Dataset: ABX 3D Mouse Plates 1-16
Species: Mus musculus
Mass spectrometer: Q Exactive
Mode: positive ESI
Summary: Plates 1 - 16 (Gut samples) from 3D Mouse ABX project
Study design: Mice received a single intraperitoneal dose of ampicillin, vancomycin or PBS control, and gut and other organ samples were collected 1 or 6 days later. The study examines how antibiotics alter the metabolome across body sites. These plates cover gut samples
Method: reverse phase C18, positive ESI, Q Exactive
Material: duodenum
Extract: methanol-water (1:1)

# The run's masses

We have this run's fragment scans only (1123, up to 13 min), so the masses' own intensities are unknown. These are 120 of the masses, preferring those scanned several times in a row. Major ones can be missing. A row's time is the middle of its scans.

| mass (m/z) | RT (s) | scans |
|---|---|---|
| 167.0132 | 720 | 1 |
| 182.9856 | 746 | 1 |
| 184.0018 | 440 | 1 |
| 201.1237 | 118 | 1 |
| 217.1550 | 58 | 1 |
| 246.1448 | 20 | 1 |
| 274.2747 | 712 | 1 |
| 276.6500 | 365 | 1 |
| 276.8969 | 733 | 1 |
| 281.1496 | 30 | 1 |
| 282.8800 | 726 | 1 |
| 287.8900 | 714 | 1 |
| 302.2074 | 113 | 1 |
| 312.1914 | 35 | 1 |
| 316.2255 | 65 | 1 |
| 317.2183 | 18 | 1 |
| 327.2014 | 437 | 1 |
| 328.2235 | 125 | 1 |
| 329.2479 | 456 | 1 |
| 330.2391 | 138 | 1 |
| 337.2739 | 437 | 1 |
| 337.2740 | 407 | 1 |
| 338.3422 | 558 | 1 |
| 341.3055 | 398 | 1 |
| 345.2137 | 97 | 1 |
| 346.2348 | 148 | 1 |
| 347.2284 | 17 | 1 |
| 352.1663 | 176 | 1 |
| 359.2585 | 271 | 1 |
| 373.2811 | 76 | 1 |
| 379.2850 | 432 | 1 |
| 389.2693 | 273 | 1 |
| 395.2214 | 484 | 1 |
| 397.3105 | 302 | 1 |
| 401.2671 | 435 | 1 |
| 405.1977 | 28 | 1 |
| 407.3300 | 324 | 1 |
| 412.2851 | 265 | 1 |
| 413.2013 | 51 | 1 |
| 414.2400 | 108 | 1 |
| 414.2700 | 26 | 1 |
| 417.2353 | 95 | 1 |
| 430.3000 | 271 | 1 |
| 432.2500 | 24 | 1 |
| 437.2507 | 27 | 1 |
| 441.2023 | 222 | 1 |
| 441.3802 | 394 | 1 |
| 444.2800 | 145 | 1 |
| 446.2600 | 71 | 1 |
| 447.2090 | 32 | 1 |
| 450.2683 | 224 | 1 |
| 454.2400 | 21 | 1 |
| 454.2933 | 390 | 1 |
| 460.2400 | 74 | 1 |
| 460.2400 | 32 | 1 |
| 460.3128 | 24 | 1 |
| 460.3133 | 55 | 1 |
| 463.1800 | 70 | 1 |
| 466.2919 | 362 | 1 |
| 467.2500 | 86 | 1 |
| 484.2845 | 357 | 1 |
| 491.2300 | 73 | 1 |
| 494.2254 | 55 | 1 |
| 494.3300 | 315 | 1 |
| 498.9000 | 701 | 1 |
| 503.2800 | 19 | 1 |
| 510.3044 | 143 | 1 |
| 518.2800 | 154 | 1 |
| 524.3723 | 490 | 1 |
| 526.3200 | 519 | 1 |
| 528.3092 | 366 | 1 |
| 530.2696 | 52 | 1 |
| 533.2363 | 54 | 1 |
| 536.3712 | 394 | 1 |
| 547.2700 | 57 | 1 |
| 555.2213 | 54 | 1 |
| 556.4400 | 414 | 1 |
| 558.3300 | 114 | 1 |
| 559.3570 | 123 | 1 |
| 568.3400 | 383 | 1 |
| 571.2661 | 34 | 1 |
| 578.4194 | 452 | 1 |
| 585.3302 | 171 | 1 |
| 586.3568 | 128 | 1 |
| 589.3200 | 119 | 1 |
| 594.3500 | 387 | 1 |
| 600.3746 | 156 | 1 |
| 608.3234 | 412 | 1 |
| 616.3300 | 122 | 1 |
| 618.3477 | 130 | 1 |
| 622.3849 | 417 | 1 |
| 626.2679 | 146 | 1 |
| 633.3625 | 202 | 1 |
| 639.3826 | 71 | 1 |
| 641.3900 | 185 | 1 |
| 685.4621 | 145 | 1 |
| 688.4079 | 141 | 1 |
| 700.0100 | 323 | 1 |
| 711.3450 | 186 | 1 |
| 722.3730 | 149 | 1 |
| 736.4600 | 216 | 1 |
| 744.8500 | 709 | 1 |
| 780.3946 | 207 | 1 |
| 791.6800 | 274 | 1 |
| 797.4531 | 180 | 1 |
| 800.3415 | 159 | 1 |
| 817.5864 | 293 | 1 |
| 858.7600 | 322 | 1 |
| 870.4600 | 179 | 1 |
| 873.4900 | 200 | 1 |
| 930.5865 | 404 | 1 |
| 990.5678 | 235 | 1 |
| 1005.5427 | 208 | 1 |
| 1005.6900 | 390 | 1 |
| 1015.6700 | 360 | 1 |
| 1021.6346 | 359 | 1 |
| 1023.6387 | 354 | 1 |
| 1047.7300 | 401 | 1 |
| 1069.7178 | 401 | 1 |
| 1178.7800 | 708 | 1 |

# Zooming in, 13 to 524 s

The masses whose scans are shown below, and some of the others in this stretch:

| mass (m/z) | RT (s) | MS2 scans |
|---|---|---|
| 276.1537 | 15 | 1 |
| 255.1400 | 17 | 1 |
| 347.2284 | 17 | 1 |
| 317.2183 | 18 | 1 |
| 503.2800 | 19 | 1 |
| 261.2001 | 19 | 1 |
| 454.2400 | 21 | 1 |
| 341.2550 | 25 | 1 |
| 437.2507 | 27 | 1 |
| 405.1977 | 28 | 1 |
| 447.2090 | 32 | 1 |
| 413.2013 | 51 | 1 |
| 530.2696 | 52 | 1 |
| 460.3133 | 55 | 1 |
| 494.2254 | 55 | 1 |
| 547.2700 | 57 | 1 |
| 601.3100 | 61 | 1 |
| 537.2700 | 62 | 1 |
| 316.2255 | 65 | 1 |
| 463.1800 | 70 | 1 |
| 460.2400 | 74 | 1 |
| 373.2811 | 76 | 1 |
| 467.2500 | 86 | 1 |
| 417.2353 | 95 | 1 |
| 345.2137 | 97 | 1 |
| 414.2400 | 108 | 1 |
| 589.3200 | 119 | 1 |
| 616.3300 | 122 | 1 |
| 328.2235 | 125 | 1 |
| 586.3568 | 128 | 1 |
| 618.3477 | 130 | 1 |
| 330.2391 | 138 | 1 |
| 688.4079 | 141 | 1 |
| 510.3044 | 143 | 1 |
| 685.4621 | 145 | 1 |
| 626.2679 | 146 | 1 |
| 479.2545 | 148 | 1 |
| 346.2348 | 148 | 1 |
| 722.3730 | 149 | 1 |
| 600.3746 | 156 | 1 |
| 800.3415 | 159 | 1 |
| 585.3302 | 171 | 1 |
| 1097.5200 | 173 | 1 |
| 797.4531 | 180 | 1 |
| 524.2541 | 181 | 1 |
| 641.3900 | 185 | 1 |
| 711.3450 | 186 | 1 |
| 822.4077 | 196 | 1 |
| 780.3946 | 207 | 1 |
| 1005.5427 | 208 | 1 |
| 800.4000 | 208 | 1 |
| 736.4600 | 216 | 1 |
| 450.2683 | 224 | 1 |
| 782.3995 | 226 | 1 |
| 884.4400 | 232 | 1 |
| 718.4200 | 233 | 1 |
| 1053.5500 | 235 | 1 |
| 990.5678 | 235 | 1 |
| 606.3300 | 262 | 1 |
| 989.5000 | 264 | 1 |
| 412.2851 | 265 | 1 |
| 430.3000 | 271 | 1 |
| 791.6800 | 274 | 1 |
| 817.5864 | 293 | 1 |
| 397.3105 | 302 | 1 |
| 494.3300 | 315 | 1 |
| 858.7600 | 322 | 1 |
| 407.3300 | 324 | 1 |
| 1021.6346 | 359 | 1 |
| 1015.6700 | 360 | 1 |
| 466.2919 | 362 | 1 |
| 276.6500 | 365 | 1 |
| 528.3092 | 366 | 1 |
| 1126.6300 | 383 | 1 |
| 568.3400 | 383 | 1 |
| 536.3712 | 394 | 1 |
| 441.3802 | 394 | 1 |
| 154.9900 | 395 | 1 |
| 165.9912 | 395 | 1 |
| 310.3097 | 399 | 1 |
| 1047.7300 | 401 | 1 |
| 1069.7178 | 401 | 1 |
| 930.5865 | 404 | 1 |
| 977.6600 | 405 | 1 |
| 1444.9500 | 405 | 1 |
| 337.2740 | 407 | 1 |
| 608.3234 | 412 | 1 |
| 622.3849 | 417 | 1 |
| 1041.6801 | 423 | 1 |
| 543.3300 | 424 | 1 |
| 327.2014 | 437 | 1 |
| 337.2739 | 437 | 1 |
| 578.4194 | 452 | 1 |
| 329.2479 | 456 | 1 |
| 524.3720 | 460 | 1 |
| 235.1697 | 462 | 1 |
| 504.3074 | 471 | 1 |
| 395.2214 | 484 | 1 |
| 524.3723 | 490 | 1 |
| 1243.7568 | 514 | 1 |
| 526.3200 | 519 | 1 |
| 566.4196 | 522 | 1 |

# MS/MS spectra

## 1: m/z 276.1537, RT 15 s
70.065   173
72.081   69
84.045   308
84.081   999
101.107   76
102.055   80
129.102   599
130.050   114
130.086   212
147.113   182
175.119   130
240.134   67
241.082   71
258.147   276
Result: Small ions: 147.113 C6H15N2O2+, 130.086 C6H12NO2+, 130.050 C5H8NO3+, 102.055 C4H8NO2+, 101.107 C5H13N2+, 84.081 C5H10N+, 84.045 C4H6NO+, 72.081 C4H10N+, 70.065 C4H8N+. Possible markers: 84.081 (lysine or pipecolate immonium), 84.045 (glutamate or glutamine fragment), 70.065 (proline immonium). No confident formula. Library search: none.

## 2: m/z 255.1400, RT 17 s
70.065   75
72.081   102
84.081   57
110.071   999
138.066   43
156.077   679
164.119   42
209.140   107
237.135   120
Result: Small ions: 110.071 C5H8N3+. Possible markers: 110.071 (histidine immonium). No confident formula. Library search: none.

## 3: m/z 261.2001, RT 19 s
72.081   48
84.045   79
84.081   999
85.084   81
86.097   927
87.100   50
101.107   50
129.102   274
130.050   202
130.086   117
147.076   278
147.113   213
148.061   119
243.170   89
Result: Tentatively H-Lys-Leu-OH, CC(C)CC(NC(=O)C(N)CCCCN)C(=O)O or a related isomer (C12H25N3O3, [M+H]+). Confidence 0.50. Likely class: Carboxylic acids and derivatives. The selected precursor is its M+1 isotope peak.

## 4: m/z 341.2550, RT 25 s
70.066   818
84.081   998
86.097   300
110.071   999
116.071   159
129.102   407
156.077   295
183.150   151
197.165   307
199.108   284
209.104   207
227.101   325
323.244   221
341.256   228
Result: Best ion formula, uncertain: C17H33N4O3+. Confidence 0.72.
Annotated peaks: m/z 341.256 precursor; m/z 323.244 C17H31N4O2+; m/z 209.104 C11H15NO3+•; m/z 199.108 C9H15N2O3+; m/z 197.165 C11H21N2O+; m/z 183.150 C10H19N2O+; m/z 156.077 C6H10N3O2+; m/z 116.071 C5H10NO2+; m/z 110.071 C5H8N3+; m/z 86.097 C5H12N+; m/z 84.081 C5H10N+; m/z 70.066 C4H8N+
Candidates for C17H32N4O3 [M+H]+, with the chance of each: CC(C)CC1NC(=O)C(C(C)C)NC(=O)C(CCCCN)NC1=O (in silico), p=4%; CC(C)CC1NC(=O)C(CCCCN)NC(=O)C(C(C)C)NC1=O (in silico), p=4%; CCC(C)C1NC(=O)C(CCCCN)NC(=O)C(C(C)C)NC1=O (in silico), p=3%; something else, p=89%

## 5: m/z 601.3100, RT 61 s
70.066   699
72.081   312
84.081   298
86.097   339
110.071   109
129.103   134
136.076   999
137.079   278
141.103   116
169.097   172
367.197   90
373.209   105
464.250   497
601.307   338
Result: Small ions: 141.103 C7H13N2O+, 136.076 C8H10NO+, 110.071 C5H8N3+, 86.097 C5H12N+, 84.081 C5H10N+, 72.081 C4H10N+, 70.066 C4H8N+. Possible markers: 136.076 (tyrosine immonium), 86.097 (leucine or isoleucine immonium), 84.081 (lysine or pipecolate immonium). Formula candidates: C30H46N2NaO9+, score 0.14. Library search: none.

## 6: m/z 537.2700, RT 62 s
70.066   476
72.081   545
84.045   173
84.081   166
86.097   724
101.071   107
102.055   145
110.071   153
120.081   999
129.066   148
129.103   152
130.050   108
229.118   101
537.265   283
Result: Small ions: 130.050 C5H8NO3+, 129.066 C5H9N2O2+, 120.081 C8H10N+, 110.071 C5H8N3+, 102.055 C4H8NO2+, 101.071 C4H9N2O+, 86.097 C5H12N+, 84.081 C5H10N+, 84.045 C4H6NO+, 72.081 C4H10N+, 70.066 C4H8N+. Possible markers: 120.081 (phenylalanine immonium), 110.071 (histidine immonium), 86.097 (leucine or isoleucine immonium). No confident formula. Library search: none.

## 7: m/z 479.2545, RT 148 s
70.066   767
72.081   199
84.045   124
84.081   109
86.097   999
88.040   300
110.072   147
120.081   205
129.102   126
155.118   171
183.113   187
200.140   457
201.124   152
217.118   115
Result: Small ions: 155.118 C8H15N2O+, 120.081 C8H10N+, 110.072 C5H8N3+, 88.040 C3H6NO2+, 86.097 C5H12N+, 84.081 C5H10N+, 84.045 C4H6NO+, 72.081 C4H10N+, 70.066 C4H8N+. Possible markers: 120.081 (phenylalanine immonium), 86.097 (leucine or isoleucine immonium), 70.066 (proline immonium). No confident formula. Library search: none.

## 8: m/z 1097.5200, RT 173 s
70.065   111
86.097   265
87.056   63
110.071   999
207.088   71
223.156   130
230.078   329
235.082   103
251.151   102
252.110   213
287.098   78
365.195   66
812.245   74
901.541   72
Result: Small ions: 110.071 C5H8N3+, 87.056 C3H7N2O+, 86.097 C5H12N+, 70.065 C4H8N+. Possible markers: 110.071 (histidine immonium), 86.097 (leucine or isoleucine immonium). No confident formula. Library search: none.

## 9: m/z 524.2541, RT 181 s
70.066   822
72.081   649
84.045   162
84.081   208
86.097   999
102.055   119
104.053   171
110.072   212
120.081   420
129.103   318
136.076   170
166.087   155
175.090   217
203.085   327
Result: Small ions: 136.076 C8H10NO+, 120.081 C8H10N+, 110.072 C5H8N3+, 102.055 C4H8NO2+, 86.097 C5H12N+, 84.081 C5H10N+, 84.045 C4H6NO+, 72.081 C4H10N+, 70.066 C4H8N+. Possible markers: 136.076 (tyrosine immonium), 120.081 (phenylalanine immonium), 110.072 (histidine immonium). Formula candidates: C24H38N5O6S+, score 0.11. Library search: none.

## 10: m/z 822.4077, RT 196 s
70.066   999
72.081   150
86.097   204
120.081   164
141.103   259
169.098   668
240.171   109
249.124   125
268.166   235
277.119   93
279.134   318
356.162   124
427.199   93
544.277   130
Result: C41H56N7O11+; most likely C41H55N7O11 as [M+H]+. No structure assigned. This scan alone may not settle the call. Confidence 0.78.
Annotated peaks: m/z 279.134 C14H19N2O4+; m/z 277.119 C14H17N2O4+; m/z 268.166 C13H22N3O3+; m/z 249.124 C13H17N2O3+; m/z 240.171 C12H22N3O2+; m/z 169.098 C8H13N2O2+; m/z 141.103 C7H13N2O+; m/z 120.081 C8H10N+; m/z 86.097 C5H12N+; m/z 72.081 C4H10N+; m/z 70.066 C4H8N+

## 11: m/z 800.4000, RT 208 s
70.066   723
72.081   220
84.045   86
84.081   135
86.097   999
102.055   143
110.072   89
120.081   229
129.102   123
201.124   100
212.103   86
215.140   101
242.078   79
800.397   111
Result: Small ions: 120.081 C8H10N+, 110.072 C5H8N3+, 102.055 C4H8NO2+, 86.097 C5H12N+, 84.081 C5H10N+, 84.045 C4H6NO+, 72.081 C4H10N+, 70.066 C4H8N+. Possible markers: 120.081 (phenylalanine immonium), 86.097 (leucine or isoleucine immonium), 70.066 (proline immonium). No confident formula. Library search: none.

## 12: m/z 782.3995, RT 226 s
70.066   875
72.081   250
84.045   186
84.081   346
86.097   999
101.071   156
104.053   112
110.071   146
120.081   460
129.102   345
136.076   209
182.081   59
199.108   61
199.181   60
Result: Small ions: 136.076 C8H10NO+, 120.081 C8H10N+, 110.071 C5H8N3+, 101.071 C4H9N2O+, 86.097 C5H12N+, 84.081 C5H10N+, 84.045 C4H6NO+, 72.081 C4H10N+, 70.066 C4H8N+. Possible markers: 136.076 (tyrosine immonium), 120.081 (phenylalanine immonium), 86.097 (leucine or isoleucine immonium). No confident formula. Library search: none.

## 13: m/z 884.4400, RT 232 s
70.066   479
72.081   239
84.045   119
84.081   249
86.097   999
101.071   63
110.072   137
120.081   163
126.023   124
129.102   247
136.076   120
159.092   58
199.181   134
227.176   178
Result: Small ions: 159.092 C10H11N2+, 136.076 C8H10NO+, 120.081 C8H10N+, 110.072 C5H8N3+, 101.071 C4H9N2O+, 86.097 C5H12N+, 84.081 C5H10N+, 84.045 C4H6NO+, 72.081 C4H10N+, 70.066 C4H8N+. Possible markers: 120.081 (phenylalanine immonium), 86.097 (leucine or isoleucine immonium), 84.081 (lysine or pipecolate immonium). No confident formula. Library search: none.

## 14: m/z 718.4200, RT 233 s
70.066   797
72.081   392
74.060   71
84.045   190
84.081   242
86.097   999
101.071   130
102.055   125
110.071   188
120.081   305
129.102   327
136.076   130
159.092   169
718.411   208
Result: Small ions: 159.092 C10H11N2+, 136.076 C8H10NO+, 120.081 C8H10N+, 110.071 C5H8N3+, 102.055 C4H8NO2+, 101.071 C4H9N2O+, 86.097 C5H12N+, 84.081 C5H10N+, 84.045 C4H6NO+, 74.060 C3H8NO+, 72.081 C4H10N+, 70.066 C4H8N+. Possible markers: 159.092 (tryptophan immonium), 120.081 (phenylalanine immonium), 110.071 (histidine immonium). No confident formula. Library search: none.

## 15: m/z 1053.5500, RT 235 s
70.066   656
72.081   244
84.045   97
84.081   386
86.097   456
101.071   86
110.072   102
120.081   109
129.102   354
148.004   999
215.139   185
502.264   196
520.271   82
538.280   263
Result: Small ions: 120.081 C8H10N+, 110.072 C5H8N3+, 101.071 C4H9N2O+, 86.097 C5H12N+, 84.081 C5H10N+, 84.045 C4H6NO+, 72.081 C4H10N+, 70.066 C4H8N+. Possible markers: 86.097 (leucine or isoleucine immonium), 84.081 (lysine or pipecolate immonium), 70.066 (proline immonium). No confident formula. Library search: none.

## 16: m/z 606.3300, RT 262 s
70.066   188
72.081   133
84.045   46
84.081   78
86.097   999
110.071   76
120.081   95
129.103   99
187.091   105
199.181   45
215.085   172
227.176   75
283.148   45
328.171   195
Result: Small ions: 120.081 C8H10N+, 110.071 C5H8N3+, 86.097 C5H12N+, 84.081 C5H10N+, 72.081 C4H10N+, 70.066 C4H8N+. Possible markers: 86.097 (leucine or isoleucine immonium), 70.066 (proline immonium). No confident formula. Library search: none.

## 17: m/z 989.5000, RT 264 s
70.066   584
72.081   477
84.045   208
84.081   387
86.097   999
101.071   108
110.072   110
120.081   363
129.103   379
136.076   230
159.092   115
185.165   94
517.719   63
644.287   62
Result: Small ions: 159.092 C10H11N2+, 136.076 C8H10NO+, 120.081 C8H10N+, 101.071 C4H9N2O+, 86.097 C5H12N+, 84.081 C5H10N+, 84.045 C4H6NO+, 72.081 C4H10N+, 70.066 C4H8N+. Possible markers: 136.076 (tyrosine immonium), 120.081 (phenylalanine immonium), 86.097 (leucine or isoleucine immonium). No confident formula. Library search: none.

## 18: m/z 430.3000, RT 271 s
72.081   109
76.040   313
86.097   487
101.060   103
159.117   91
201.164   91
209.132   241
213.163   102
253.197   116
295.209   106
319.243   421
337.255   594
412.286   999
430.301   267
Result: Small ions: 159.117 C12H15+, 101.060 C5H9O2+, 86.097 C5H12N+, 76.040 C2H6NO2+, 72.081 C4H10N+. Possible markers: 86.097 (leucine or isoleucine immonium). No confident formula. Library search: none.

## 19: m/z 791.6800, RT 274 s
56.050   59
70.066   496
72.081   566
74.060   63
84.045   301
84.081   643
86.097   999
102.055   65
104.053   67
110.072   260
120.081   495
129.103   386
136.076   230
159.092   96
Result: Small ions: 159.092 C10H11N2+, 136.076 C8H10NO+, 120.081 C8H10N+, 110.072 C5H8N3+, 102.055 C4H8NO2+, 86.097 C5H12N+, 84.081 C5H10N+, 84.045 C4H6NO+, 74.060 C3H8NO+, 72.081 C4H10N+, 70.066 C4H8N+, 56.050 C3H6N+. Possible markers: 136.076 (tyrosine immonium), 120.081 (phenylalanine immonium), 110.072 (histidine immonium). No confident formula. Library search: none.

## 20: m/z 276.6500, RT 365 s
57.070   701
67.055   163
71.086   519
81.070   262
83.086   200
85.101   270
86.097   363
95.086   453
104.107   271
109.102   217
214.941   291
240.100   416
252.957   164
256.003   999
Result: Small ions: 71.086 C5H11+, 67.055 C5H7+, 57.070 C4H9+. No confident formula. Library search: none.

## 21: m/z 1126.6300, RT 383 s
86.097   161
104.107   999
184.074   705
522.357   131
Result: Small ions: 104.107 C5H14NO+, 86.097 C5H12N+. Possible markers: 104.107 (choline). No confident formula. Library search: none.

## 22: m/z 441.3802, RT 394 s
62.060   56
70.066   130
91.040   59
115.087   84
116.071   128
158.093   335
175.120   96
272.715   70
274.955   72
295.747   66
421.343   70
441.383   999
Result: Tentatively CCCCCCCCCCCCCCCCCC(=O)NC(CCCN=C(N)N)C(=O)O or a related isomer (C24H48N4O3, [M+H]+). Confidence 0.67.
Annotated peaks: m/z 441.383 precursor; m/z 175.120 C6H15N4O2+; m/z 158.093 C6H12N3O2+; m/z 116.071 C5H10NO2+; m/z 115.087 C5H11N2O+; m/z 91.040 C3H7O3+; m/z 70.066 C4H8N+; m/z 62.060 C2H8NO+

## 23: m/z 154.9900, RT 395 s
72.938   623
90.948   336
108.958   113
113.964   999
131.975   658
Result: Reads as inorganic or metal-containing ion. Confidence 0.80.

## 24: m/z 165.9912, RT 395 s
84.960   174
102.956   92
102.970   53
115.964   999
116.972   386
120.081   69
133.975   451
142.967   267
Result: Reads as inorganic or metal-containing ion. Confidence 0.80.

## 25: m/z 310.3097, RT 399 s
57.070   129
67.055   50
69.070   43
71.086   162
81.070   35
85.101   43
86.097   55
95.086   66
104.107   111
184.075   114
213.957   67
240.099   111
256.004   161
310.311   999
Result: Small ions: 104.107 C5H14NO+, 95.086 C7H11+, 86.097 C5H12N+, 85.101 C6H13+, 81.070 C6H9+, 71.086 C5H11+, 69.070 C5H9+, 67.055 C5H7+, 57.070 C4H9+. Possible markers: 104.107 (choline). No confident formula. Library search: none.

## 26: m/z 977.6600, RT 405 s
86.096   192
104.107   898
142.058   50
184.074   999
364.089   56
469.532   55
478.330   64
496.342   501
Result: Small ions: 104.107 C5H14NO+, 86.096 C5H12N+. Possible markers: 104.107 (choline). No confident formula. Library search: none.

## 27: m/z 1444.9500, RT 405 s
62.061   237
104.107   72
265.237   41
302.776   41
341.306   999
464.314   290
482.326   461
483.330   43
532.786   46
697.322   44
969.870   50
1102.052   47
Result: Small ions: 104.107 C5H14NO+, 62.061 C2H8NO+. No confident formula. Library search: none.

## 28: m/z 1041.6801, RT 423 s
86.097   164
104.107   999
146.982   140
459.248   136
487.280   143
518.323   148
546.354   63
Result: Best ion formula, uncertain: C52H101N2O14P2+. The selected precursor is its M+2 isotope peak. Confidence 0.72.

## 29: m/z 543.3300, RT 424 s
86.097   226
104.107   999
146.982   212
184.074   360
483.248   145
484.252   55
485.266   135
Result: Small ions: 104.107 C5H14NO+, 86.097 C5H12N+. Possible markers: 104.107 (choline). No confident formula. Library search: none.

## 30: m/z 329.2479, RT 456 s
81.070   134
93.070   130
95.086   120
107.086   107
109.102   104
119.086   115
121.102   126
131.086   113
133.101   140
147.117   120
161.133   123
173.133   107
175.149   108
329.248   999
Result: Ion formula C22H33O2+; adduct and structure open. Confidence 1.00. Likely class: Fatty Acyls.
Annotated peaks: m/z 329.248 precursor; m/z 175.149 C13H19+; m/z 173.133 C13H17+; m/z 161.133 C12H17+; m/z 147.117 C11H15+; m/z 133.101 C10H13+; m/z 131.086 C10H11+; m/z 121.102 C9H13+; m/z 119.086 C9H11+; m/z 109.102 C8H13+; m/z 107.086 C8H11+; m/z 95.086 C7H11+; m/z 93.070 C7H9+; m/z 81.070 C6H9+

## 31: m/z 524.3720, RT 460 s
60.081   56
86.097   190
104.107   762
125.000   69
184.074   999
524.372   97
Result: Lipid: LPC 18:0 (C26H54NO7P, [M+H]+).
Annotated peaks: m/z 524.372 precursor; m/z 184.074 C5H15NO4P+; m/z 125.000 C2H6O4P+; m/z 104.107 C5H14NO+; m/z 86.097 C5H12N+; m/z 60.081 C3H10N+

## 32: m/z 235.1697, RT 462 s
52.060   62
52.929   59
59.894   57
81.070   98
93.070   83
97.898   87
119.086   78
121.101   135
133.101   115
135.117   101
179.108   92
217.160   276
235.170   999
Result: Ion formula C15H23O2+; adduct and structure open. Confidence 1.00.
Annotated peaks: m/z 235.170 precursor; m/z 217.160 C15H21O+; m/z 179.108 C11H15O2+; m/z 135.117 C10H15+; m/z 133.101 C10H13+; m/z 121.101 C9H13+; m/z 119.086 C9H11+; m/z 93.070 C7H9+; m/z 81.070 C6H9+

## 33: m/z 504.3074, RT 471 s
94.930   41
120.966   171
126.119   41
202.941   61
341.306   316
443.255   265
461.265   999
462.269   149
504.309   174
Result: Tentatively the lipid LPE 18:0 (C23H48NO7P, [M+Na]+). This scan alone may not settle the call. Confidence 0.65.
Annotated peaks: m/z 504.309 precursor; m/z 461.265 C21H43NaO7P+; m/z 443.255 C21H41NaO6P+; m/z 341.306 C21H41O3+

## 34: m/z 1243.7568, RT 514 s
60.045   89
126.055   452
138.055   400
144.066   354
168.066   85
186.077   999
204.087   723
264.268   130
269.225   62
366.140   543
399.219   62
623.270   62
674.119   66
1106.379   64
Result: Tentatively iGb4Cer t18:0/16:1, CCCCCCC=CCCCCCCCC(=O)NC(COC1OC(CO)C(OC2OC(CO)C(O)C(OC3OC(CO)C(O)C(OC4OC(CO)C(O)C(O)C4NC(C)=O)C3O)C2O)C(O)C1O)C(O)C(O)CCCCCCCCCCCCCC or a related isomer (C60H110N2O24, [M+H]+). Confidence 0.52. Likely class: Sphingolipids.
Annotated peaks: m/z 399.219 C24H31O5+; m/z 366.140 C14H24NO10+; m/z 264.268 C18H34N+; m/z 204.087 C8H14NO5+; m/z 186.077 C8H12NO4+; m/z 168.066 C8H10NO3+; m/z 144.066 C6H10NO3+; m/z 138.055 C7H8NO2+; m/z 126.055 C6H8NO2+; m/z 60.045 C2H6NO+

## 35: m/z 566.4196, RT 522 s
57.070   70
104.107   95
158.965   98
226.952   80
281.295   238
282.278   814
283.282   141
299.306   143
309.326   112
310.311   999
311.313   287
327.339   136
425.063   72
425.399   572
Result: Ion formula C29H61NO7P+; adduct and structure open. This scan alone may not settle the call.

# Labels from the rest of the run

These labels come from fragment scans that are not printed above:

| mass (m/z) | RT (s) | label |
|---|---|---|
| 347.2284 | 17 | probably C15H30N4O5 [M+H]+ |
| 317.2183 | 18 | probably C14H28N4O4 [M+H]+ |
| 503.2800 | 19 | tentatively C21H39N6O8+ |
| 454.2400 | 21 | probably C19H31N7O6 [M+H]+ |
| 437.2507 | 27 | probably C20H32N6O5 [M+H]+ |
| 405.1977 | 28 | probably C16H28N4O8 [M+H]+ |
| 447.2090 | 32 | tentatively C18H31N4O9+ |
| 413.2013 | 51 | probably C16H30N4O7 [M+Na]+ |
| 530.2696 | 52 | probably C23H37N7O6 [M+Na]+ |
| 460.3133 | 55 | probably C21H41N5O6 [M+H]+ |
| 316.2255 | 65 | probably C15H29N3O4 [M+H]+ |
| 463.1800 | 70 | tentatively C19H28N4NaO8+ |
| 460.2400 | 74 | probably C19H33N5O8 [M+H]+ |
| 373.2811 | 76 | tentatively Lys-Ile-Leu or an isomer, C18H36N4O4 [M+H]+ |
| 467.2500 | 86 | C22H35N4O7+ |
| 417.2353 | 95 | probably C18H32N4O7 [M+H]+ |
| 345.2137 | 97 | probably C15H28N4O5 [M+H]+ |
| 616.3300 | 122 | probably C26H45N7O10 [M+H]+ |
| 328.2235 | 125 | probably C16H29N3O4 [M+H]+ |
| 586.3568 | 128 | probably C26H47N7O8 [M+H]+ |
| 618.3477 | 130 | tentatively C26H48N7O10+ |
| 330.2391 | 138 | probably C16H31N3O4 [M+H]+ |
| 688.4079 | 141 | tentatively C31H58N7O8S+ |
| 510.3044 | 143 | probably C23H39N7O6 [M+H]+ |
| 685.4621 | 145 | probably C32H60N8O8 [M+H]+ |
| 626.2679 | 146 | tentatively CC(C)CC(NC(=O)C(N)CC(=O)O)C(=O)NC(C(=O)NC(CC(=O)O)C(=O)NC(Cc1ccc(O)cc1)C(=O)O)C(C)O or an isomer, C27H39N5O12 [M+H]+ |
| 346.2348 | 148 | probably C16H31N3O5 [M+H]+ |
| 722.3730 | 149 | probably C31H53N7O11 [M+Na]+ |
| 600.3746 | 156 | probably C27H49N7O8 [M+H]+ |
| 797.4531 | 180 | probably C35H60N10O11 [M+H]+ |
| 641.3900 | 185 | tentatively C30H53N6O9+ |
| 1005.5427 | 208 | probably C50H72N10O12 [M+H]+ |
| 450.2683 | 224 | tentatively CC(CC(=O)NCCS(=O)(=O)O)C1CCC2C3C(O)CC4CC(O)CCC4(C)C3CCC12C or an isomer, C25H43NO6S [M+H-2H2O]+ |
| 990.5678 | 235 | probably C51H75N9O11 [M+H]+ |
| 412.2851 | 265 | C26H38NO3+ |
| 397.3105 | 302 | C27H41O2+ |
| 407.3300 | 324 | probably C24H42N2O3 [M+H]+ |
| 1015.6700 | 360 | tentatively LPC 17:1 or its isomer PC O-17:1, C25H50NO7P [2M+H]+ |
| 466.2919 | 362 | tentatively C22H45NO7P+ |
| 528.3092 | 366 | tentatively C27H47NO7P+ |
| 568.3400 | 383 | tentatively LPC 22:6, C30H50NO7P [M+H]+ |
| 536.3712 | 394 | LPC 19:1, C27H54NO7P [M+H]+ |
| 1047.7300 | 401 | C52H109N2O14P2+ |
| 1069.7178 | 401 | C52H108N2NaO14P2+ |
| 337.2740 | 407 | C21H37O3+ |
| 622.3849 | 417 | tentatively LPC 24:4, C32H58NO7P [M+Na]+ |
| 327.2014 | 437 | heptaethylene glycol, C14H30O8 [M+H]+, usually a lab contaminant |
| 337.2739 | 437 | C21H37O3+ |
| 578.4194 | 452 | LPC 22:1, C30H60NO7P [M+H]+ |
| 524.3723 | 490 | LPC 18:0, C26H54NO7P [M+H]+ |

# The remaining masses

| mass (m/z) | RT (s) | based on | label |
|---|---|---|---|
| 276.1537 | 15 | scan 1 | unknown |
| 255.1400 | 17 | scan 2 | unknown |
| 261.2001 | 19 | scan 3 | perhaps an isotope peak of C12H26N3O3+ |
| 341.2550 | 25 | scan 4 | tentatively C17H33N4O3+ |
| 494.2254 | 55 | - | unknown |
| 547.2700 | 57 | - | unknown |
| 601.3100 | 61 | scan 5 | unknown |
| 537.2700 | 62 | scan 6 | unknown |
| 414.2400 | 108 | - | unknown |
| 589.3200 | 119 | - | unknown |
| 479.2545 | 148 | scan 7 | unknown |
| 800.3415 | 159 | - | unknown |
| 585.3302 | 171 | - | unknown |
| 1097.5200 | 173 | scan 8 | unknown |
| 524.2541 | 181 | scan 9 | unknown |
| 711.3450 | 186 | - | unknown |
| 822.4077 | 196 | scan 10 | probably C41H55N7O11 [M+H]+ |
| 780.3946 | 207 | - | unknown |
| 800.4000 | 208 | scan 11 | unknown |
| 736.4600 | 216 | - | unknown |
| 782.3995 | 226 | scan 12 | unknown |
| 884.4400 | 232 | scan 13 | unknown |
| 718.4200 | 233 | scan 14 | unknown |
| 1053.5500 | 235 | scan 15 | unknown |
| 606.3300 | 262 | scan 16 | unknown |
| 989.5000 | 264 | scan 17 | unknown |
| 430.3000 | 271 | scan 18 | unknown |
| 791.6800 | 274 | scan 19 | unknown |
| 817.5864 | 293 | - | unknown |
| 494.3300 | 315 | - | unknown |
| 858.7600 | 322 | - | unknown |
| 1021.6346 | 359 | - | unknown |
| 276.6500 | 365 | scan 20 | unknown |
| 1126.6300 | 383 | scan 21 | unknown |
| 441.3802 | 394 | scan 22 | tentatively CCCCCCCCCCCCCCCCCC(=O)NC(CCCN=C(N)N)C(=O)O or an isomer, C24H48N4O3 [M+H]+ |
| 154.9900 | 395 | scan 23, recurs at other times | probably an inorganic or metal-containing ion (perhaps background, or a peak's tail) |
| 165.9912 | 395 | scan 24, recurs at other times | probably an inorganic or metal-containing ion (perhaps background, or a peak's tail) |
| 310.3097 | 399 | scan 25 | unknown |
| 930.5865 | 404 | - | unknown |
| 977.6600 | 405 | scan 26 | unknown |
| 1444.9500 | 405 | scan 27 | unknown |
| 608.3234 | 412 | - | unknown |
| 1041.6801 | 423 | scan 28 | perhaps an isotope peak of C52H101N2O14P2+ |
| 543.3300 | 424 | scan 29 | unknown |
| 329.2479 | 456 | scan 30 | C22H33O2+ |
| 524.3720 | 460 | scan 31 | LPC 18:0, C26H54NO7P [M+H]+ |
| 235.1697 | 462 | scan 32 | C15H23O2+ |
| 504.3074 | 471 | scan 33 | tentatively LPE 18:0, C23H48NO7P [M+Na]+ |
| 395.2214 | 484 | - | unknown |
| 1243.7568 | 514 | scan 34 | tentatively iGb4Cer t18:0/16:1 or an isomer, C60H110N2O24 [M+H]+ |
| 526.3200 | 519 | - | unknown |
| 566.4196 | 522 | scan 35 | probably C29H61NO7P+ |